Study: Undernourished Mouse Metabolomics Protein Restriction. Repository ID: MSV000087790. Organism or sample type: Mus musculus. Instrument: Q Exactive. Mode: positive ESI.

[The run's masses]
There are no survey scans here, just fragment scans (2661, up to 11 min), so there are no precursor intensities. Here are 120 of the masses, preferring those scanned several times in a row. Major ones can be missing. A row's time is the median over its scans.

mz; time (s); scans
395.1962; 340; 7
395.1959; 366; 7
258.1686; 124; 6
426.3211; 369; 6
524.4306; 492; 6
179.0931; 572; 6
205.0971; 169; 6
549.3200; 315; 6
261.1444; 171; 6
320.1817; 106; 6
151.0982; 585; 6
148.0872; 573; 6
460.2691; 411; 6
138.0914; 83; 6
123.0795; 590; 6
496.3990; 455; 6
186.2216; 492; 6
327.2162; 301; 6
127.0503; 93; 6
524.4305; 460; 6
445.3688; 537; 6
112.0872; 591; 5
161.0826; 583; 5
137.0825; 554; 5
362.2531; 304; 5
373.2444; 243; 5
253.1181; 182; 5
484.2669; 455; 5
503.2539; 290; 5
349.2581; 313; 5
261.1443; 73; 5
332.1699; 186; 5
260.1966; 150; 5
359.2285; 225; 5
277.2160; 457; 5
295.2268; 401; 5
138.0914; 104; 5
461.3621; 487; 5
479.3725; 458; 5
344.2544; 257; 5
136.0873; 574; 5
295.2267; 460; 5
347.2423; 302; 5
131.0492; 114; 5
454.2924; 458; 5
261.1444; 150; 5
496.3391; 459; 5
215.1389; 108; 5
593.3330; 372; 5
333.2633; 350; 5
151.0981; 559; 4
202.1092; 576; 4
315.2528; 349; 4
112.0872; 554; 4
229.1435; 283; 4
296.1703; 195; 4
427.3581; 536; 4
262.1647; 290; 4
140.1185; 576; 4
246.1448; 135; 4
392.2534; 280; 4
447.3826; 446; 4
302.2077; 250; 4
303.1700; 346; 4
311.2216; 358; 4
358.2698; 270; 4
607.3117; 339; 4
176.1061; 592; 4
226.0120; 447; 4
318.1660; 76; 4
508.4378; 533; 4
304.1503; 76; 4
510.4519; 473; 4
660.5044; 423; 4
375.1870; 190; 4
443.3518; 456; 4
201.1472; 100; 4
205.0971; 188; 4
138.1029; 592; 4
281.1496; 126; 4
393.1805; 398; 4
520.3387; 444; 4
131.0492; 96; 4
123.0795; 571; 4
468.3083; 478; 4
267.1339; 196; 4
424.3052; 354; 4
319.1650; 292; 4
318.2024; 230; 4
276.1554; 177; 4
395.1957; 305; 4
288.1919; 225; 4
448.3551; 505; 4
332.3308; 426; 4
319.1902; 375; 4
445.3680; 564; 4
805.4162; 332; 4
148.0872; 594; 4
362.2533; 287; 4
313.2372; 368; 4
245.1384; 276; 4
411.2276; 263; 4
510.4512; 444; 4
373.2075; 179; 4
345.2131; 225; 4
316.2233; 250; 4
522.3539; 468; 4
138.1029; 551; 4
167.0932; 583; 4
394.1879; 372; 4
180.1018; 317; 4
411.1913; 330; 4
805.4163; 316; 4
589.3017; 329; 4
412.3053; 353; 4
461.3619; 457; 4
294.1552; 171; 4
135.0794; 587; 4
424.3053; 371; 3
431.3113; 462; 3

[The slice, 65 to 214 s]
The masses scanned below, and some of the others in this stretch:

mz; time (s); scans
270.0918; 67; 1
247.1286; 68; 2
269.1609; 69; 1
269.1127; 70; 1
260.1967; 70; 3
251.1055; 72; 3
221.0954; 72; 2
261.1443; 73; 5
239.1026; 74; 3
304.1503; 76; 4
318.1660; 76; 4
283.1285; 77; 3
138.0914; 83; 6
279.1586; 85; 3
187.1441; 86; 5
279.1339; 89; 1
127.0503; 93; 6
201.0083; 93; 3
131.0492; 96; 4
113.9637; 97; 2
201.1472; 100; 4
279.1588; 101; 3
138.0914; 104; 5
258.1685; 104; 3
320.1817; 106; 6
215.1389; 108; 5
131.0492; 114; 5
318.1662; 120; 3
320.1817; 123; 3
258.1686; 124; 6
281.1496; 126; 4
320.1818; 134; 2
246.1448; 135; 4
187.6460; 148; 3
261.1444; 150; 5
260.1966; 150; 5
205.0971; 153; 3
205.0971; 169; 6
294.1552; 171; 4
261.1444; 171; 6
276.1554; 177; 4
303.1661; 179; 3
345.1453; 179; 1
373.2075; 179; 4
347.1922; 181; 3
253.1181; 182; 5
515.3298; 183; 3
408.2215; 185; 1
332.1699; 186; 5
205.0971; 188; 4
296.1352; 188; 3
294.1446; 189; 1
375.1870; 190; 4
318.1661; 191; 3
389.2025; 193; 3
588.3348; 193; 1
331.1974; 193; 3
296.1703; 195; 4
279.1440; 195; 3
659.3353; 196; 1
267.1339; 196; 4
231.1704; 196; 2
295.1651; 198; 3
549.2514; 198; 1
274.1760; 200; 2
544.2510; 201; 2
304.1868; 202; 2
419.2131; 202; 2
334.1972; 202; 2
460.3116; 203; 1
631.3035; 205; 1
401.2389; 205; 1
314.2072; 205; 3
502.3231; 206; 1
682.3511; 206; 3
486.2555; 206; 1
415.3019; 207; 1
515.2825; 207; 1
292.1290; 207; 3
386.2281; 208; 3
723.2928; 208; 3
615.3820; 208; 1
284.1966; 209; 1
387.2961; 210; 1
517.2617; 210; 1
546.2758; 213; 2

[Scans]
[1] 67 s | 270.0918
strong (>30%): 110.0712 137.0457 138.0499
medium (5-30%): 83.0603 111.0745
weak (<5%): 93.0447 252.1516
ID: Tentatively Inosine, O=c1nc[nH]c2c1ncn2C1OC(CO)C(O)C1O (C10H12N4O5, [M+H]+). The selected precursor is its M+1 isotope peak. Estimated probability 0.52.

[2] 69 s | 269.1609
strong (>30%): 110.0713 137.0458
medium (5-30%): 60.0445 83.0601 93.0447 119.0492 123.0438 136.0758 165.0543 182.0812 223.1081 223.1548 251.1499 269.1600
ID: Likely formula C12H20N4O3 ([M+H]+, ion C12H21N4O3+). Estimated probability 0.98.
Annotated peaks: m/z 269.1600 C12H21N4O3+ precursor; m/z 251.1499 C12H19N4O2+ (H2O lost); m/z 223.1548 C11H19N4O+ (CH2O2 lost); m/z 223.1081 C11H15N2O3+ (CH6N2 lost); m/z 182.0812 C9H12NO3+ (C3H9N3 lost); m/z 165.0543 C9H9O3+ (C3H12N4 lost); m/z 137.0458 C5H5N4O+ (C7H16O2 lost); m/z 136.0758 C8H10NO+ (C4H11N3O2 lost); m/z 123.0438 C7H7O2+ (C5H14N4O lost); m/z 119.0492 C8H7O+ (C4H14N4O2 lost); m/z 110.0713 C5H8N3+ (C7H13NO3 lost); m/z 93.0447 C5H5N2+ (C7H16N2O3 lost); m/z 83.0601 C4H7N2+ (C8H14N2O3 lost); m/z 60.0445 C2H6NO+

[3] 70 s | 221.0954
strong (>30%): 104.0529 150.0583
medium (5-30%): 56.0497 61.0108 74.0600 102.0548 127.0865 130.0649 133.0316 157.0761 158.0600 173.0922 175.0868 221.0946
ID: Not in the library, but it fragments like Met-C4:0 (CCCC(=O)NC(CCSC)C(=O)O) offset by +0.9952 = +N -CH. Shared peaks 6, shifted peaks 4. Ion C8H17N2O3S+, neutral C8H16N2O3S. Treat the relationship as a lead only.
Annotated peaks: m/z 221.0946 C8H17N2O3S+ precursor; m/z 173.0922 C7H13N2O3+ (CH4S lost); m/z 150.0583 C5H12NO2S+ (C3H5NO lost); m/z 133.0316 C5H9O2S+ (C3H8N2O lost); m/z 127.0865 C6H11N2O+ (C2H6O2S lost); m/z 104.0529 C4H10NS+ (C4H7NO3 lost); m/z 102.0548 C4H8NO2+ (C4H9NOS lost); m/z 74.0600 C3H8NO+ (C5H9NO2S lost); m/z 61.0108 C2H5S+ (C6H12N2O3 lost); m/z 56.0497 C3H6N+ (C5H11NO3S lost)

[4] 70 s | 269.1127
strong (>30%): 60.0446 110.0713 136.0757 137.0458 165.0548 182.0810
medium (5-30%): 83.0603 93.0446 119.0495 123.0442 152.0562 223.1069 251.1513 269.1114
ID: [M+H]+ of C12H16N2O5; a weak lead is Ser-Tyr, NC(CO)C(=O)NC(Cc1ccc(O)cc1)C(=O)O or something close to it. Estimated probability 0.54.
Annotated peaks: m/z 269.1114 C12H17N2O5+ precursor; m/z 223.1069 C11H15N2O3+ (CH2O2 lost); m/z 182.0810 C9H12NO3+ (C3H5NO2 lost); m/z 165.0548 C9H9O3+ (C3H8N2O2 lost); m/z 136.0757 C8H10NO+ (C4H7NO4 lost); m/z 123.0442 C7H7O2+ (C5H10N2O3 lost); m/z 119.0495 C8H7O+ (C4H10N2O4 lost); m/z 93.0446 C5H5N2+ (C7H12O5 lost); m/z 83.0603 C4H7N2+ (C8H10O5 lost); m/z 60.0446 C2H6NO+

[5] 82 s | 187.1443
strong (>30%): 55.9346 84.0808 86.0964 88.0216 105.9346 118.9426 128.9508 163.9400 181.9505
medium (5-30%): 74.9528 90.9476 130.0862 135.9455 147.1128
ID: The ion is C9H19N2O2+. This scan alone may not settle the call. Much of the strong signal is not assigned to this ion.

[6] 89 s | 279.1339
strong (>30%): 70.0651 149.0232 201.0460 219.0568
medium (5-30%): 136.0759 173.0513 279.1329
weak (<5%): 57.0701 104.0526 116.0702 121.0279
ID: Tentative composition C14H19N2O4+. Estimated probability 0.61.
Annotated peaks: m/z 279.1329 C14H19N2O4+ precursor; m/z 149.0232 C8H5O3+ (C6H14N2O lost); m/z 136.0759 C8H10NO+ (C6H9NO3 lost); m/z 70.0651 C4H8N+; m/z 57.0701 C4H9+

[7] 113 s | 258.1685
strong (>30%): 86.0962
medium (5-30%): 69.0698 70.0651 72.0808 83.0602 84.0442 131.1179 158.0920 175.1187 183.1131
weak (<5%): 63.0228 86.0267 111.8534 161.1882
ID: Fragments with one fitting formula: 86.0962 C5H12N+, 84.0442 C4H6NO+, 83.0602 C4H7N2+, 72.0808 C4H10N+, 70.0651 C4H8N+, 69.0698 C5H9+. Often a marker: 86.0962 (leucine or isoleucine immonium), 70.0651 (proline immonium); isomers are possible. Formula: undetermined. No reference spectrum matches.

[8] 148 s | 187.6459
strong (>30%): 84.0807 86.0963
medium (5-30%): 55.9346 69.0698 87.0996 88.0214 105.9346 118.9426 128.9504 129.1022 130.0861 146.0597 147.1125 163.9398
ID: Formula: undetermined. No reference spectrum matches.

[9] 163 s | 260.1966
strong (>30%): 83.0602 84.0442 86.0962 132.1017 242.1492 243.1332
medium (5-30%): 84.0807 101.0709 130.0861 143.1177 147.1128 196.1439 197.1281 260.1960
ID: Likely formula C12H25N3O3 ([M+H]+, ion C12H26N3O3+). Estimated probability 0.91.
Annotated peaks: m/z 260.1960 C12H26N3O3+ precursor; m/z 197.1281 C10H17N2O2+; m/z 196.1439 C10H18N3O+; m/z 147.1128 C6H15N2O2+ (C6H11NO lost); m/z 143.1177 C7H15N2O+ (C5H11NO2 lost); m/z 132.1017 C6H14NO2+ (C6H12N2O lost); m/z 130.0861 C6H12NO2+ (C6H14N2O lost); m/z 101.0709 C4H9N2O+ (C8H17NO2 lost); m/z 86.0962 C5H12N+ (C7H14N2O3 lost); m/z 84.0807 C5H10N+ (C7H16N2O3 lost); m/z 84.0442 C4H6NO+ (C8H20N2O2 lost); m/z 83.0602 C4H7N2+ (C8H19NO3 lost)
Chance of each structure for C12H25N3O3 [M+H]+: leucyllysine, CC(C)CC(N)C(=O)NC(CCCCN)C(=O)O, p=0.13; isoleucyl-lysine, CCC(C)C(N)C(=O)NC(CCCCN)C(=O)O, p=0.04; something else, p=0.83

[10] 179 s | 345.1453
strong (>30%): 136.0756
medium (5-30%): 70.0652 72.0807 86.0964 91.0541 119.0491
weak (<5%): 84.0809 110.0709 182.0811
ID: [M+H]+ of C18H20N2O5. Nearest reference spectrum Tyr-Tyr, c1cc(CC(N)C(O)=NC(Cc2ccc(O)cc2)C(=O)O)ccc1O; the fit is partial, so an isomer is as likely.
Annotated peaks: m/z 182.0811 C9H12NO3+ (C9H9NO2 lost); m/z 136.0756 C8H10NO+; m/z 119.0491 C8H7O+; m/z 91.0541 C7H7+

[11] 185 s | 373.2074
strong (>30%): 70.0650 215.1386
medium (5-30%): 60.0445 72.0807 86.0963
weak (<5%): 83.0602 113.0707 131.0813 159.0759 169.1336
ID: Likely formula C16H28N4O6 ([M+H]+, ion C16H29N4O6+). Estimated probability 0.99.
Annotated peaks: m/z 215.1386 C10H19N2O3+ (C6H10N2O3 lost); m/z 131.0813 C5H11N2O2+; m/z 86.0963 C5H12N+; m/z 72.0807 C4H10N+; m/z 70.0650 C4H8N+; m/z 60.0445 C2H6NO+
Chance of each structure for C16H28N4O6 [M+H]+: CC(NC(=O)C(N)CO)C(=O)N1CCCC1C(=O)NC(C(=O)O)C(C)C (in silico), p=0.06; CC(N)C(=O)NC(CO)C(=O)N1CCCC1C(=O)NC(C(=O)O)C(C)C (in silico), p=0.06; something else, p=0.88

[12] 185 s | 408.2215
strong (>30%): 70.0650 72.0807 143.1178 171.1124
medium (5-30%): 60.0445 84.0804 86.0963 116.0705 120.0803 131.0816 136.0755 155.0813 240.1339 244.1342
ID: Fragments with one fitting formula: 171.1124 C8H15N2O2+, 155.0813 C7H11N2O2+, 143.1178 C7H15N2O+, 136.0755 C8H10NO+, 131.0816 C5H11N2O2+, 120.0803 C8H10N+, 116.0705 C5H10NO2+, 86.0963 C5H12N+, 84.0804 C5H10N+, 72.0807 C4H10N+, 70.0650 C4H8N+, 60.0445 C2H6NO+. Often a marker: 70.0650 (proline immonium); isomers are possible. Formula: undetermined. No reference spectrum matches.

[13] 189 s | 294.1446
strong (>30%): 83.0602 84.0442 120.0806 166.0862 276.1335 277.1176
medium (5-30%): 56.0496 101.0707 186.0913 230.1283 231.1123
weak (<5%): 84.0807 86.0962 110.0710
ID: The ion is C14H20N3O4+. Estimated probability 1.00.
Annotated peaks: m/z 277.1176 C14H17N2O4+ (NH3 lost); m/z 276.1335 C14H18N3O3+ (H2O lost); m/z 231.1123 C13H15N2O2+ (CH5NO2 lost); m/z 230.1283 C13H16N3O+ (CH2O2 + H2O lost); m/z 186.0913 C12H12NO+ (C2H8N2O3 lost); m/z 166.0862 C9H12NO2+ (C5H8N2O2 lost); m/z 120.0806 C8H10N+ (C6H10N2O4 lost); m/z 101.0707 C4H9N2O+ (C10H11NO3 lost); m/z 86.0962 C5H12N+; m/z 84.0807 C5H10N+; m/z 84.0442 C4H6NO+; m/z 83.0602 C4H7N2+; m/z 56.0496 C3H6N+

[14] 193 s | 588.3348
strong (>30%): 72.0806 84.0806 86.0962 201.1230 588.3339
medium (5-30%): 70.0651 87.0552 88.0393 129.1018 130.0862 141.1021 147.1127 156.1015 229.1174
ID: Likely formula C25H45N7O9 ([M+H]+, ion C25H46N7O9+). Estimated probability 0.98.
Annotated peaks: m/z 588.3339 C25H46N7O9+ precursor; m/z 229.1174 C10H17N2O4+; m/z 201.1230 C9H17N2O3+; m/z 156.1015 C8H14NO2+; m/z 147.1127 C6H15N2O2+; m/z 141.1021 C7H13N2O+; m/z 130.0862 C6H12NO2+; m/z 129.1018 C6H13N2O+; m/z 88.0393 C3H6NO2+; m/z 87.0552 C3H7N2O+; m/z 86.0962 C5H12N+; m/z 84.0806 C5H10N+; m/z 72.0806 C4H10N+; m/z 70.0651 C4H8N+

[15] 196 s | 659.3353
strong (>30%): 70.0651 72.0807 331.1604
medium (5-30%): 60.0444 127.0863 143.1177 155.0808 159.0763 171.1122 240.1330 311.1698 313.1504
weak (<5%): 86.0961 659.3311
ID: Fragments with one fitting formula: 159.0763 C6H11N2O3+, 143.1177 C7H15N2O+, 127.0863 C6H11N2O+, 72.0807 C4H10N+, 70.0651 C4H8N+, 60.0444 C2H6NO+. Often a marker: 70.0651 (proline immonium); isomers are possible. Formula: undetermined. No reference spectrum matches.

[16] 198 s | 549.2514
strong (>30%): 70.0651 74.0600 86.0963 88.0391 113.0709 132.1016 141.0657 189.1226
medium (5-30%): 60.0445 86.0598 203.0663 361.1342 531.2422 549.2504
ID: Tentative composition C21H37N6O11+. Estimated probability 0.55.
Annotated peaks: m/z 549.2504 C21H37N6O11+ precursor; m/z 531.2422 C21H35N6O10+ (H2O lost); m/z 361.1342 C13H21N4O8+ (C8H16N2O3 lost); m/z 189.1226 C8H17N2O3+; m/z 141.0657 C6H9N2O2+; m/z 132.1016 C6H14NO2+; m/z 113.0709 C5H9N2O+; m/z 88.0391 C3H6NO2+; m/z 86.0963 C5H12N+; m/z 86.0598 C4H8NO+; m/z 74.0600 C3H8NO+; m/z 70.0651 C4H8N+; m/z 60.0445 C2H6NO+
Chance of each structure for C21H36N6O11 [M+H]+: CCC(C)C(NC(=O)CNC(=O)C(NC(=O)CN)C(C)O)C(=O)NC(CO)C(=O)NC(CC(=O)O)C(=O)O, p=0.14; something else, p=0.86

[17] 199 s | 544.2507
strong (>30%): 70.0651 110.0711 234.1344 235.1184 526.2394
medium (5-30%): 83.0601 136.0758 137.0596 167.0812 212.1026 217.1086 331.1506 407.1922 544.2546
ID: Likely formula C25H33N7O7 ([M+H]+, ion C25H34N7O7+). Estimated probability 1.00.
Annotated peaks: m/z 544.2546 C25H34N7O7+ precursor; m/z 526.2394 C25H32N7O6+ (H2O lost); m/z 407.1922 C19H27N4O6+ (C6H7N3O lost); m/z 235.1184 C11H15N4O2+; m/z 234.1344 C11H16N5O+; m/z 217.1086 C11H13N4O+; m/z 212.1026 C9H14N3O3+; m/z 167.0812 C8H11N2O2+; m/z 137.0596 C8H9O2+; m/z 136.0758 C8H10NO+; m/z 110.0711 C5H8N3+; m/z 83.0601 C4H7N2+; m/z 70.0651 C4H8N+
Chance of each structure for C25H33N7O7 [M+H]+: COC(=O)C(Cc1ccc(O)cc1)NC(=O)C(CC(N)=O)NC(=O)C1CCCN1C(=O)C(N)Cc1cnc[nH]1 (in silico), p=0.22; something else, p=0.78

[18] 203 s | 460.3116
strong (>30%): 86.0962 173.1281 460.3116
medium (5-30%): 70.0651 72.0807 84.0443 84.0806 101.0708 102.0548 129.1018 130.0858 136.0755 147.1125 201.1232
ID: Likely formula C21H41N5O6 ([M+H]+, ion C21H42N5O6+). Estimated probability 0.97.
Annotated peaks: m/z 460.3116 C21H42N5O6+ precursor; m/z 201.1232 C9H17N2O3+; m/z 173.1281 C8H17N2O2+; m/z 147.1125 C6H15N2O2+; m/z 136.0755 C8H10NO+; m/z 130.0858 C6H12NO2+; m/z 129.1018 C6H13N2O+; m/z 102.0548 C4H8NO2+; m/z 101.0708 C4H9N2O+; m/z 86.0962 C5H12N+; m/z 84.0806 C5H10N+; m/z 84.0443 C4H6NO+; m/z 72.0807 C4H10N+; m/z 70.0651 C4H8N+

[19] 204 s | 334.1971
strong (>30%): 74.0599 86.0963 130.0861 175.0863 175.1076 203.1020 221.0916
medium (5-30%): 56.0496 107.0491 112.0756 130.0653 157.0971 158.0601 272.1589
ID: Likely formula C14H27N3O6 ([M+H]+, ion C14H28N3O6+). Estimated probability 0.99.
Annotated peaks: m/z 221.0916 C11H13N2O3+; m/z 203.1020 C8H15N2O4+ (C6H13NO2 lost); m/z 175.1076 C7H15N2O3+ (C7H13NO3 lost); m/z 175.0863 C10H11N2O+; m/z 158.0601 C10H8NO+; m/z 157.0971 C7H13N2O2+ (C7H15NO4 lost); m/z 130.0861 C6H12NO2+; m/z 130.0653 C9H8N+; m/z 112.0756 C6H10NO+; m/z 107.0491 C7H7O+; m/z 86.0963 C5H12N+; m/z 74.0599 C3H8NO+; m/z 56.0496 C3H6N+

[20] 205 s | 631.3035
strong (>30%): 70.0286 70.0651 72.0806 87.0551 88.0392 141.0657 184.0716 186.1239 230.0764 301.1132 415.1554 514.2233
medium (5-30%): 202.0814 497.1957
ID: Fragments with one fitting formula: 141.0657 C6H9N2O2+, 88.0392 C3H6NO2+, 87.0551 C3H7N2O+, 72.0806 C4H10N+, 70.0651 C4H8N+, 70.0286 C3H4NO+. Often a marker: 70.0651 (proline immonium); isomers are possible. Formula: undetermined. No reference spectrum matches.

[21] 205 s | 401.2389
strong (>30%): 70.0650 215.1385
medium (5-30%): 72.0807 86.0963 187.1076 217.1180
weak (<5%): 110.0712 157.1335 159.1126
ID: Likely formula C18H32N4O6 ([M+H]+, ion C18H33N4O6+). Estimated probability 0.99.
Annotated peaks: m/z 217.1180 C9H17N2O4+ (C9H16N2O2 lost); m/z 215.1385 C10H19N2O3+ (C8H14N2O3 lost); m/z 187.1076 C8H15N2O3+; m/z 159.1126 C7H15N2O2+; m/z 86.0963 C5H12N+; m/z 72.0807 C4H10N+; m/z 70.0650 C4H8N+
Chance of each structure for C18H32N4O6 [M+H]+: CC(C)C(N)C(=O)NC(CO)C(=O)N1CCCC1C(=O)NC(C(=O)O)C(C)C (in silico), p=0.07; CC(C)C(NC(=O)C1CCCN1C(=O)C(NC(=O)C(N)CO)C(C)C)C(=O)O (in silico), p=0.04; something else, p=0.89

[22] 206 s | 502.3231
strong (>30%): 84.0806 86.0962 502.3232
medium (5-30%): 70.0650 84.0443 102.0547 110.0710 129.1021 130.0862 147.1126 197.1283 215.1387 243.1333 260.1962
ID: The ion is C23H44N5O7+. Estimated probability 1.00.
Annotated peaks: m/z 502.3232 C23H44N5O7+ precursor; m/z 260.1962 C12H26N3O3+; m/z 243.1333 C11H19N2O4+; m/z 215.1387 C10H19N2O3+; m/z 197.1283 C10H17N2O2+; m/z 147.1126 C6H15N2O2+; m/z 130.0862 C6H12NO2+; m/z 129.1021 C6H13N2O+; m/z 110.0710 C5H8N3+; m/z 102.0547 C4H8NO2+; m/z 86.0962 C5H12N+; m/z 84.0806 C5H10N+; m/z 84.0443 C4H6NO+; m/z 70.0650 C4H8N+

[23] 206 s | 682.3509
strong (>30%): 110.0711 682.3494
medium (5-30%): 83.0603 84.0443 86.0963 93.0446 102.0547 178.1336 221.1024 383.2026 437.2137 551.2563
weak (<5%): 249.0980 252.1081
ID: Likely formula C29H47N9O10 ([M+H]+, ion C29H48N9O10+). Estimated probability 0.91.
Annotated peaks: m/z 682.3494 C29H48N9O10+ precursor; m/z 551.2563 C23H35N8O8+ (C6H13NO2 lost); m/z 249.0980 C11H13N4O3+; m/z 178.1336 C10H16N3+; m/z 110.0711 C5H8N3+; m/z 102.0547 C4H8NO2+; m/z 93.0446 C5H5N2+; m/z 86.0963 C5H12N+; m/z 84.0443 C4H6NO+; m/z 83.0603 C4H7N2+

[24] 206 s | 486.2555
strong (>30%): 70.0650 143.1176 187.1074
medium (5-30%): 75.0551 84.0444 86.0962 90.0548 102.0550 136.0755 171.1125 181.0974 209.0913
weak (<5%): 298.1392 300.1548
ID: Likely formula C21H35N5O8 ([M+H]+, ion C21H36N5O8+). Estimated probability 0.98.
Annotated peaks: m/z 300.1548 C13H22N3O5+ (C8H14N2O3 lost); m/z 209.0913 C10H13N2O3+; m/z 187.1074 C8H15N2O3+; m/z 181.0974 C9H13N2O2+; m/z 171.1125 C8H15N2O2+; m/z 143.1176 C7H15N2O+; m/z 136.0755 C8H10NO+; m/z 102.0550 C4H8NO2+; m/z 90.0548 C3H8NO2+; m/z 86.0962 C5H12N+; m/z 84.0444 C4H6NO+; m/z 75.0551 C2H7N2O+; m/z 70.0650 C4H8N+

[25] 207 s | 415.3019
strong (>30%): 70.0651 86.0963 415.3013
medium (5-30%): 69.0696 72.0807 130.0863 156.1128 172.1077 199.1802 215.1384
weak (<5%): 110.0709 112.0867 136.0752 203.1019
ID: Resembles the [M+H]+ spectrum of leucylleucylarginine (CC(C)CC(N)C(=O)NC(CC(C)C)C(=O)NC(CCCN=C(N)N)C(=O)O, m/z 401.2871); the precursor differs by +CH2. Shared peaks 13, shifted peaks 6. Formula C19H38N6O4, [M+H]+. The link is tentative.
Annotated peaks: m/z 415.3013 C19H39N6O4+ precursor; m/z 215.1384 C10H19N2O3+; m/z 203.1019 C8H15N2O4+; m/z 199.1802 C11H23N2O+; m/z 172.1077 C7H14N3O2+; m/z 156.1128 C7H14N3O+; m/z 130.0863 C6H12NO2+; m/z 112.0867 C5H10N3+; m/z 110.0709 C5H8N3+; m/z 86.0963 C5H12N+; m/z 72.0807 C4H10N+; m/z 70.0651 C4H8N+; m/z 69.0696 C5H9+

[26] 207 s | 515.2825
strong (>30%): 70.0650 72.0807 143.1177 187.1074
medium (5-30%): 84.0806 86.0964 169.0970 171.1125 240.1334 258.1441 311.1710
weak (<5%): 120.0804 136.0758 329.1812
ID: Tentative composition C22H39N6O8+. Estimated probability 0.55.
Annotated peaks: m/z 329.1812 C14H25N4O5+ (C8H14N2O3 lost); m/z 311.1710 C14H23N4O4+; m/z 258.1441 C11H20N3O4+; m/z 240.1334 C11H18N3O3+; m/z 187.1074 C8H15N2O3+; m/z 171.1125 C8H15N2O2+; m/z 169.0970 C8H13N2O2+; m/z 143.1177 C7H15N2O+; m/z 136.0758 C8H10NO+; m/z 120.0804 C8H10N+; m/z 86.0964 C5H12N+; m/z 84.0806 C5H10N+; m/z 72.0807 C4H10N+; m/z 70.0650 C4H8N+

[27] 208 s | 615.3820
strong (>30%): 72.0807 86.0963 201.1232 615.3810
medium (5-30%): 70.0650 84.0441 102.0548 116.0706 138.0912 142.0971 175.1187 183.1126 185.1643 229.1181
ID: Likely formula C27H50N8O8 ([M+H]+, ion C27H51N8O8+). Estimated probability 0.97.
Annotated peaks: m/z 615.3810 C27H51N8O8+ precursor; m/z 229.1181 C10H17N2O4+; m/z 201.1232 C9H17N2O3+; m/z 185.1643 C10H21N2O+; m/z 183.1126 C9H15N2O2+; m/z 175.1187 C6H15N4O2+; m/z 142.0971 C6H12N3O+; m/z 138.0912 C8H12NO+; m/z 116.0706 C5H10NO2+; m/z 102.0548 C4H8NO2+; m/z 86.0963 C5H12N+; m/z 84.0441 C4H6NO+; m/z 72.0807 C4H10N+; m/z 70.0650 C4H8N+
Chance of each structure for C27H50N8O8 [M+H]+: CC(C)CC(NC(=O)C(NC(=O)C(N)CCC(=O)O)C(C)C)C(=O)NC(C(=O)NC(CCCNC(=N)N)C(=O)O)C(C)C (in silico), p=0.11; something else, p=0.89

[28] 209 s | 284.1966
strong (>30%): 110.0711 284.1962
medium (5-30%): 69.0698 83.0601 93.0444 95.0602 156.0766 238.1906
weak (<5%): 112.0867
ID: Level 3: related to the [M+H]+ ion of a known compound, CCCCCC(CC)NC(Cc1cnc[nH]1)C(=O)O, with +O (+15.9949 Da). (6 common, 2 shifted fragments) So [M+H]+ of C14H25N3O3. Reads as an extra oxygen (hydroxylated or oxidized form). The link is tentative.
Annotated peaks: m/z 284.1962 C14H26N3O3+ precursor; m/z 238.1906 C13H24N3O+ (CH2O2 lost); m/z 156.0766 C6H10N3O2+ (C8H16O lost); m/z 112.0867 C5H10N3+ (C9H16O3 lost); m/z 110.0711 C5H8N3+ (C9H18O3 lost); m/z 95.0602 C5H7N2+ (C9H19NO3 lost); m/z 93.0444 C5H5N2+ (C9H21NO3 lost); m/z 83.0601 C4H7N2+

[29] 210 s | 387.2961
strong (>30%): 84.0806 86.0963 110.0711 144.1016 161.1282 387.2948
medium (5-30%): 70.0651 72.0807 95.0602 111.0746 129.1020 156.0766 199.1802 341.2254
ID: Level 3: related to the [M+H]+ ion of isoleucylisoleucyllysine, CCC(C)C(N)C(=O)NC(C(=O)NC(CCCCN)C(=O)O)C(C)CC, with +CH2 (+14.0157 Da). (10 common, 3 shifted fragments) That gives C19H38N4O4 ([M+H]+). Most simply one more CH2 (methylated form or homolog), position undetermined. The scaffold is a hypothesis.
Annotated peaks: m/z 387.2948 C19H39N4O4+ precursor; m/z 199.1802 C11H23N2O+ (C8H16N2O3 lost); m/z 161.1282 C7H17N2O2+; m/z 156.0766 C6H10N3O2+; m/z 144.1016 C7H14NO2+; m/z 129.1020 C6H13N2O+; m/z 110.0711 C5H8N3+; m/z 86.0963 C5H12N+; m/z 84.0806 C5H10N+; m/z 72.0807 C4H10N+; m/z 70.0651 C4H8N+

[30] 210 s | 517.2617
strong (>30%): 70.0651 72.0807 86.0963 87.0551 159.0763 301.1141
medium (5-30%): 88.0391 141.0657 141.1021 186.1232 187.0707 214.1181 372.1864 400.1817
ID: Tentative composition C21H37N6O9+. This spectrum alone may not be enough to confirm it. Estimated probability 0.60.
Annotated peaks: m/z 400.1817 C16H26N5O7+ (C5H11NO2 lost); m/z 372.1864 C15H26N5O6+ (C6H11NO3 lost); m/z 301.1141 C11H17N4O6+; m/z 214.1181 C9H16N3O3+; m/z 187.0707 C7H11N2O4+; m/z 186.1232 C8H16N3O2+; m/z 159.0763 C6H11N2O3+; m/z 141.1021 C7H13N2O+; m/z 141.0657 C6H9N2O2+; m/z 88.0391 C3H6NO2+; m/z 87.0551 C3H7N2O+; m/z 86.0963 C5H12N+; m/z 72.0807 C4H10N+; m/z 70.0651 C4H8N+

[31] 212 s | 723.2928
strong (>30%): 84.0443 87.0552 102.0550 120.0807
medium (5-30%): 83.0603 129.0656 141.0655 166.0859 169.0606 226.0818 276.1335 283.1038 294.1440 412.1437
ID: Best formula C29H46N4O17 as [M+H]+; not identified further.
Annotated peaks: m/z 412.1437 C15H26NO12+; m/z 294.1440 C14H20N3O4+; m/z 283.1038 C11H15N4O5+; m/z 276.1335 C14H18N3O3+; m/z 226.0818 C9H12N3O4+; m/z 169.0606 C7H9N2O3+; m/z 166.0859 C9H12NO2+; m/z 141.0655 C6H9N2O2+; m/z 129.0656 C5H9N2O2+; m/z 120.0807 C8H10N+; m/z 102.0550 C4H8NO2+; m/z 87.0552 C3H7N2O+; m/z 84.0443 C4H6NO+; m/z 83.0603 C4H7N2+

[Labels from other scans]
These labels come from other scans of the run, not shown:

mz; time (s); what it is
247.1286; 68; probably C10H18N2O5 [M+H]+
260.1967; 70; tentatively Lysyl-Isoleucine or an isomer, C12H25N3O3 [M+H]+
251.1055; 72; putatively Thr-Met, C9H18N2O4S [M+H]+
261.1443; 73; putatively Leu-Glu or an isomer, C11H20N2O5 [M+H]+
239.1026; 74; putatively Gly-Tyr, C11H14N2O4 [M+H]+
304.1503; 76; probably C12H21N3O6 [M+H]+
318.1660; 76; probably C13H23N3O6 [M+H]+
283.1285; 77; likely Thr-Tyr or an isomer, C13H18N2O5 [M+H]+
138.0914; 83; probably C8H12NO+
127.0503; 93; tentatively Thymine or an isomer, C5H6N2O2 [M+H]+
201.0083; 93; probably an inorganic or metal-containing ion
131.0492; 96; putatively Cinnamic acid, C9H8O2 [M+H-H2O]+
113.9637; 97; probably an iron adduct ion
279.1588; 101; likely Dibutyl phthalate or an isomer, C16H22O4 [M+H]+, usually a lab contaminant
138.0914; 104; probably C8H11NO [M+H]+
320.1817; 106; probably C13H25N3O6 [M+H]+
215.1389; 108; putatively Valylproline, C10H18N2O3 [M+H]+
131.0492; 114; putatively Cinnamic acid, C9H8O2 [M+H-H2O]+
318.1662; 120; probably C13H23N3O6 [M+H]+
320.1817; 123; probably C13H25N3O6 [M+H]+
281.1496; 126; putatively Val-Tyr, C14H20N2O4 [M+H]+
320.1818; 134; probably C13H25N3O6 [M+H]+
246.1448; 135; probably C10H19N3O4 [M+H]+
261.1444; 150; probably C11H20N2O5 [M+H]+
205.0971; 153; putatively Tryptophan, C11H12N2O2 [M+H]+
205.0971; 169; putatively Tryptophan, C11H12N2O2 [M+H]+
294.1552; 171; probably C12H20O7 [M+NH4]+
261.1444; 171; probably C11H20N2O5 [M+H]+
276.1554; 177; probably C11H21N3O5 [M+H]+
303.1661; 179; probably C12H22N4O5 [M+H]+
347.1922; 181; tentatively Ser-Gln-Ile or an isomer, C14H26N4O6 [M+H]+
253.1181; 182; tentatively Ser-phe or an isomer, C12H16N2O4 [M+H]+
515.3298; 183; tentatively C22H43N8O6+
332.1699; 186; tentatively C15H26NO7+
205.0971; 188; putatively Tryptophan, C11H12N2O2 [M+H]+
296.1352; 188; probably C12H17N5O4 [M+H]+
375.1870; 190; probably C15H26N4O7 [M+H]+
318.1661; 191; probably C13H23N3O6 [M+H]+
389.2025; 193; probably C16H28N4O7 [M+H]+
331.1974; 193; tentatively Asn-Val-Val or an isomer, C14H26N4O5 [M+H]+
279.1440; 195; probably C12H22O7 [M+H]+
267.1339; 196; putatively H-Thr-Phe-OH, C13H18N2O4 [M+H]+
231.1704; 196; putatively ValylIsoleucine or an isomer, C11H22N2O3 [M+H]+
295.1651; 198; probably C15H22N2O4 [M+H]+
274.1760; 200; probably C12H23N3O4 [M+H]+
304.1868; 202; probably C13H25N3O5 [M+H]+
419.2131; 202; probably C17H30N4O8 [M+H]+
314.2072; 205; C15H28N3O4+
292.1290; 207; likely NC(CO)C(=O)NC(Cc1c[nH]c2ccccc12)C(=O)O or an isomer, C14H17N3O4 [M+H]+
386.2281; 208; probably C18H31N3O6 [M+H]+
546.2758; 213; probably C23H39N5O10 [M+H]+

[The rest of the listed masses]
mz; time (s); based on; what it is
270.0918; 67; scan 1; perhaps an isotope peak of C10H13N4O5+
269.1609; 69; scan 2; probably C12H20N4O3 [M+H]+
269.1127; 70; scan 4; tentatively Ser-Tyr or an isomer, C12H16N2O5 [M+H]+
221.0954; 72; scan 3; C8H17N2O3S+
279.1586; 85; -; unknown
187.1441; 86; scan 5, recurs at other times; probably C9H19N2O2+ (the spectrum may be mixed) (perhaps background, or a peak's tail)
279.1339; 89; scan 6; tentatively C14H19N2O4+
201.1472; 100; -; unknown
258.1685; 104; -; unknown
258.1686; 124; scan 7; unknown
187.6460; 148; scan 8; unknown
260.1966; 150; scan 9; probably C12H25N3O3 [M+H]+
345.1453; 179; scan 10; tentatively Tyr-Tyr or an isomer, C18H20N2O5 [M+H]+
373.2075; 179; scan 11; probably C16H28N4O6 [M+H]+
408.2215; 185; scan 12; unknown
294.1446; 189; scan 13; C14H20N3O4+
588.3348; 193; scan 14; probably C25H45N7O9 [M+H]+
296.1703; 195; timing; probably [M+NH4]+ of the molecule that gives 279.1440 (C12H22O7)
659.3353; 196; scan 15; unknown
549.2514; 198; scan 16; tentatively C21H37N6O11+
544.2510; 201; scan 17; probably C25H33N7O7 [M+H]+
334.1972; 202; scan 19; probably C14H27N3O6 [M+H]+
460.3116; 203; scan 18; probably C21H41N5O6 [M+H]+
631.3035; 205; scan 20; unknown
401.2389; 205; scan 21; probably C18H32N4O6 [M+H]+
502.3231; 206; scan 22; C23H44N5O7+
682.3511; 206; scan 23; probably C29H47N9O10 [M+H]+
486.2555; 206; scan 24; probably C21H35N5O8 [M+H]+
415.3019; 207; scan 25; probably C19H38N6O4 [M+H]+
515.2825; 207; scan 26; tentatively C22H39N6O8+
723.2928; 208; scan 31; probably C29H46N4O17 [M+H]+
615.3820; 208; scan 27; probably C27H50N8O8 [M+H]+
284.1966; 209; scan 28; probably C14H25N3O3 [M+H]+
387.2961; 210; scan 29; probably C19H38N4O4 [M+H]+
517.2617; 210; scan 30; tentatively C21H37N6O9+

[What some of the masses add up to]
- At 195 s, 2 masses probably come from one molecule, C12H22O7: 279.1440 [M+H]+ and 296.1703 [M+NH4]+.